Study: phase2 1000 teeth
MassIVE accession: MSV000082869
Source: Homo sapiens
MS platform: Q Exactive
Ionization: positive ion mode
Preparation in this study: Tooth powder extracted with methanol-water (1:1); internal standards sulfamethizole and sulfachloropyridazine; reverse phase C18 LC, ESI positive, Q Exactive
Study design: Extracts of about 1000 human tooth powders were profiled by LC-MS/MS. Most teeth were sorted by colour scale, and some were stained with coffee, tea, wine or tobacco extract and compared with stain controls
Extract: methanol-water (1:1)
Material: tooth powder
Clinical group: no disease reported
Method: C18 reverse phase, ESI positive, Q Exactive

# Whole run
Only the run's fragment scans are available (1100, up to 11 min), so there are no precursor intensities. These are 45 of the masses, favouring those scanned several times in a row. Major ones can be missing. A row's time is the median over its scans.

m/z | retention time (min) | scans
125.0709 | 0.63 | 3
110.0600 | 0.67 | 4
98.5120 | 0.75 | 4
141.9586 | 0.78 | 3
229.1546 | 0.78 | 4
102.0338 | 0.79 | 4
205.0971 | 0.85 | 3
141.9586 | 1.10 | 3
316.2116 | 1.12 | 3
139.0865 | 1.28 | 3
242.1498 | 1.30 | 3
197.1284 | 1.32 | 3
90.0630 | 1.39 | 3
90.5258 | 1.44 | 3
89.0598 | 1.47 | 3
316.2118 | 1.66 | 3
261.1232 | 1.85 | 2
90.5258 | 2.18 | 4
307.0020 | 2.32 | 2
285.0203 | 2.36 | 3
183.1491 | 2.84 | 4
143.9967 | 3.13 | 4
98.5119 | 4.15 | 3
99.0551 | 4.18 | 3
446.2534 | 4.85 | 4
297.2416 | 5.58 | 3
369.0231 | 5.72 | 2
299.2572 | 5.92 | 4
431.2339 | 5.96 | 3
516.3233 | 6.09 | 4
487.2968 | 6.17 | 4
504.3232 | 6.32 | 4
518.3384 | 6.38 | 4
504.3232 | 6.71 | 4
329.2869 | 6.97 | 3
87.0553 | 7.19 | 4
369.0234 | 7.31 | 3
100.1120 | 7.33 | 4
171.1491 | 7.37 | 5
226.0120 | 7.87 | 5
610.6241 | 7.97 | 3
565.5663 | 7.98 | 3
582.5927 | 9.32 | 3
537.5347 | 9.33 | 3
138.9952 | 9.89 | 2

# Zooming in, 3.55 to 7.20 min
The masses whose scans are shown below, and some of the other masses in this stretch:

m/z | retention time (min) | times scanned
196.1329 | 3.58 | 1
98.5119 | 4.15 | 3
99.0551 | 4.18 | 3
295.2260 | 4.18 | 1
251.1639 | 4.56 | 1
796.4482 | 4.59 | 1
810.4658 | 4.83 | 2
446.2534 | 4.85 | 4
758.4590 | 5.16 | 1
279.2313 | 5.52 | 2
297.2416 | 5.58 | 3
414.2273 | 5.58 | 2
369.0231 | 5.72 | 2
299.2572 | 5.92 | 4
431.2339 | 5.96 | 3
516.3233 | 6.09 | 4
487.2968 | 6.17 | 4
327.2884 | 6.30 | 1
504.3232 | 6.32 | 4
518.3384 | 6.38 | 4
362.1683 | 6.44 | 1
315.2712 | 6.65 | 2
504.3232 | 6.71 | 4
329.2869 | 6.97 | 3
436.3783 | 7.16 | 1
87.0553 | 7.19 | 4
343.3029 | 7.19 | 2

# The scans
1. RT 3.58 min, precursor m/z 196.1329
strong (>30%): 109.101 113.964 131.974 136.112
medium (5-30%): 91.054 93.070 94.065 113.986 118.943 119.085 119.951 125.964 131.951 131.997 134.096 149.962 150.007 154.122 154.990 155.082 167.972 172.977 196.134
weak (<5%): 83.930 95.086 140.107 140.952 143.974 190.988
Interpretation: The ion is C11H18NO2+. Some main peaks are unassigned, so the spectrum may be mixed.

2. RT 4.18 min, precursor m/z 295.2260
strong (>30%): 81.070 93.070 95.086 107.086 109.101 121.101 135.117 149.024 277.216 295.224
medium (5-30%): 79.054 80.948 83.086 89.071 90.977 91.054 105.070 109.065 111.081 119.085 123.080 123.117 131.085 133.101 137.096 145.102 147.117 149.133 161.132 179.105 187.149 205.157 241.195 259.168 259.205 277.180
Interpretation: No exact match. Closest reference: FA 18:4 ([M+H]+ 277.2162), shifted by +18.0106 (+H2O). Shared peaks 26, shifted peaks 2. That gives C18H31O3+. The formula is firmer than the structure.
Fragment ions:
- 295.224: precursor
- 277.216: C18H29O2+ (loss of H2O)
- 259.205: C18H27O+ (loss of 2 H2O)
- 241.195: C18H25+ (loss of 3 H2O)
- 161.132: C12H17+
- 149.133: C11H17+
- 147.117: C11H15+
- 145.102: C11H13+
- 137.096: C9H13O+
- 135.117: C10H15+
- 133.101: C10H13+
- 123.117: C9H15+
- 123.080: C8H11O+
- 121.101: C9H13+
- 119.085: C9H11+
- 111.081: C7H11O+
- 109.101: C8H13+
- 109.065: C7H9O+
- 107.086: C8H11+
- 105.070: C8H9+
- 95.086: C7H11+
- 93.070: C7H9+
- 91.054: C7H7+
- 83.086: C6H11+
- 81.070: C6H9+
- 79.054: C6H7+

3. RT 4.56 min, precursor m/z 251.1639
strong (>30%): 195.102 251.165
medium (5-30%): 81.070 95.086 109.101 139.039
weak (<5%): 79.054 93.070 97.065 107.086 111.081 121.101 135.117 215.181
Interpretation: The ion is C15H23O3+. (p = 1.00).
Fragment ions:
- 251.165: precursor
- 195.102: C11H15O3+ (loss of C4H8)
- 139.039: C7H7O3+
- 121.101: C9H13+
- 109.101: C8H13+
- 107.086: C8H11+
- 95.086: C7H11+
- 93.070: C7H9+
- 81.070: C6H9+

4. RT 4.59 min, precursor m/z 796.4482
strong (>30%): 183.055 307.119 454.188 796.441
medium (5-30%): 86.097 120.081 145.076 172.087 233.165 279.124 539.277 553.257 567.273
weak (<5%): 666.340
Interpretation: Fragments with one fitting formula: 145.076 C9H9N2+, 120.081 C8H10N+, 86.097 C5H12N+. Formula: undetermined. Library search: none.

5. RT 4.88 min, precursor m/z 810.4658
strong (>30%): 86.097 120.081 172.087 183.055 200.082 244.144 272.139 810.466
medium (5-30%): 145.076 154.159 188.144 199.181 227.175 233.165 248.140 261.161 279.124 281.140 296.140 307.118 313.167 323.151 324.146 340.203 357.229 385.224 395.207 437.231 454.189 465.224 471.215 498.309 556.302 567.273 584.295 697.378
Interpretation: Fragments with one fitting formula: 154.159 C10H20N+, 145.076 C9H9N2+, 120.081 C8H10N+, 86.097 C5H12N+. Formula: undetermined. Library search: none.

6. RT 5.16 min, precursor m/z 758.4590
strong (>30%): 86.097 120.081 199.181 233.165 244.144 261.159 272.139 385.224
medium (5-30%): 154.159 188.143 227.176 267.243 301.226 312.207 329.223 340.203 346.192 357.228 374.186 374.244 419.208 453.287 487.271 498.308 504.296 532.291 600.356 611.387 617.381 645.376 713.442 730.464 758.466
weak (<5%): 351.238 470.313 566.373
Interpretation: Likely formula C42H59N7O6 ([M+H]+, ion C42H60N7O6+). (p = 0.99). Class: Carboxylic acids and derivatives.
Fragment ions:
- 758.466: precursor
- 730.464: C41H60N7O5+ (loss of CO)
- 713.442: C41H57N6O5+ (loss of CH3NO)
- 645.376: C36H49N6O5+
- 532.291: C30H38N5O4+
- 504.296: C29H38N5O3+
- 498.308: C27H40N5O4+
- 487.271: C29H35N4O3+
- 470.313: C26H40N5O3+
- 419.208: C24H27N4O3+
- 385.224: C21H29N4O3+
- 374.244: C21H32N3O3+
- 374.186: C23H24N3O2+
- 351.238: C18H31N4O3+
- 346.192: C22H24N3O+
- 340.203: C20H26N3O2+
- 329.223: C20H29N2O2+
- 312.207: C19H26N3O+
- 272.139: C15H18N3O2+
- 267.243: C16H31N2O+
- 261.159: C15H21N2O2+
- 244.144: C14H18N3O+
- 233.165: C14H21N2O+
- 227.176: C12H23N2O2+
- 199.181: C11H23N2O+
- 188.143: C13H18N+
- 154.159: C10H20N+
- 120.081: C8H10N+
- 86.097: C5H12N+

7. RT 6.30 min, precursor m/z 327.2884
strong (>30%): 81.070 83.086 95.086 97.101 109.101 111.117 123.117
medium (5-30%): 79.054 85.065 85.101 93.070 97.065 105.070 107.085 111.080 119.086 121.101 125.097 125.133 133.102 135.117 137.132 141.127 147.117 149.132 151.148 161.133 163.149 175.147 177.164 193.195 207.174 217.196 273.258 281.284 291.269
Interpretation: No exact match. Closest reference: FA 20:2 ([M+H]+ 309.2788), shifted by +18.0106 (+H2O). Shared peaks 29, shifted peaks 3. That gives C20H39O3+. Reads as water added: a hydrated form, or a less dehydrated ion of the same compound. Treat the relationship as a lead only.
Fragment ions:
- 291.269: C20H35O+ (loss of 2 H2O)
- 273.258: C20H33+ (loss of 3 H2O)
- 177.164: C13H21+
- 175.147: C13H19+
- 163.149: C12H19+
- 161.133: C12H17+
- 151.148: C11H19+
- 149.132: C11H17+
- 147.117: C11H15+
- 141.127: C9H17O+
- 137.132: C10H17+
- 135.117: C10H15+
- 133.102: C10H13+
- 125.097: C8H13O+
- 123.117: C9H15+
- 121.101: C9H13+
- 119.086: C9H11+
- 111.117: C8H15+
- 111.080: C7H11O+
- 109.101: C8H13+
- 107.085: C8H11+
- 105.070: C8H9+
- 97.101: C7H13+
- 97.065: C6H9O+
- 95.086: C7H11+
- 93.070: C7H9+
- 85.101: C6H13+
- 85.065: C5H9O+
- 83.086: C6H11+
- 81.070: C6H9+
- 79.054: C6H7+

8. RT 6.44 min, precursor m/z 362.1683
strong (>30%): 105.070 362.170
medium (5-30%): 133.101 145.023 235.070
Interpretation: Fragments with one fitting formula: 133.101 C10H13+, 105.070 C8H9+. Formula: undetermined. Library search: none.

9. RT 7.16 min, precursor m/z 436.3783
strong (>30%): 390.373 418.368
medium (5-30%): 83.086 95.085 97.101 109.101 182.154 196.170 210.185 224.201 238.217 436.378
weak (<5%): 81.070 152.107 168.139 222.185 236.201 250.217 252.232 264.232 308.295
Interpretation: Likely formula C27H49NO3 ([M+H]+, ion C27H50NO3+). (p = 0.92).
Fragment ions:
- 436.378: precursor
- 418.368: C27H48NO2+ (loss of H2O)
- 390.373: C26H48NO+ (loss of CH2O2)
- 264.232: C17H30NO+
- 250.217: C16H28NO+
- 238.217: C15H28NO+
- 236.201: C15H26NO+
- 224.201: C14H26NO+
- 210.185: C13H24NO+
- 196.170: C12H22NO+
- 182.154: C11H20NO+
- 109.101: C8H13+
- 97.101: C7H13+
- 95.085: C7H11+
- 83.086: C6H11+
- 81.070: C6H9+

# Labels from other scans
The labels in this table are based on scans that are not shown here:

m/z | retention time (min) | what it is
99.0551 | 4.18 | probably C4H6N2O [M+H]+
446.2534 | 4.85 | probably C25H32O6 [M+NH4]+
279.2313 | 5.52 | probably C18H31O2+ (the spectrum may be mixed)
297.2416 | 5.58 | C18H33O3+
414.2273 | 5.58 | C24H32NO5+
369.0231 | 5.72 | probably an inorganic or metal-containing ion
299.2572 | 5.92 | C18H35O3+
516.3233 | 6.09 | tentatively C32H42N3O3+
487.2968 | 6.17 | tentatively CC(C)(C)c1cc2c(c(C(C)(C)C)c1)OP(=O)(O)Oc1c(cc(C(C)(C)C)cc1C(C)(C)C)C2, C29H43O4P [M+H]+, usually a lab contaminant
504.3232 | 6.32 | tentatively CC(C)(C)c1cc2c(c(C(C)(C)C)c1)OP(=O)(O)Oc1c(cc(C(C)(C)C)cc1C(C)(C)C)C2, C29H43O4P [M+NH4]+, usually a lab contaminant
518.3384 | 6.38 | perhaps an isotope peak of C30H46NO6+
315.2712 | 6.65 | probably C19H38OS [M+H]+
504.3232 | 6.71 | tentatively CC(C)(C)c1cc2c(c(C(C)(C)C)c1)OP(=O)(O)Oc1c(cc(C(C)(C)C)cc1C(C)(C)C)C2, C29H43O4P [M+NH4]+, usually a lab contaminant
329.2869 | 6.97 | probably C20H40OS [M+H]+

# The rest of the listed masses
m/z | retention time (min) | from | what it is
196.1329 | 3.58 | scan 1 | probably C11H18NO2+ (the spectrum may be mixed)
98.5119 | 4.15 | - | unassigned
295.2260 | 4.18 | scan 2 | C18H31O3+
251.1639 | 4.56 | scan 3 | C15H23O3+
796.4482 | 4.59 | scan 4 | unassigned
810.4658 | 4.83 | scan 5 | unassigned
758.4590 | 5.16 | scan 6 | probably C42H59N7O6 [M+H]+
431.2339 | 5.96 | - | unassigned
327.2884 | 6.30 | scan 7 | C20H39O3+
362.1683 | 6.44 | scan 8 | unassigned
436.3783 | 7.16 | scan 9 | probably C27H49NO3 [M+H]+
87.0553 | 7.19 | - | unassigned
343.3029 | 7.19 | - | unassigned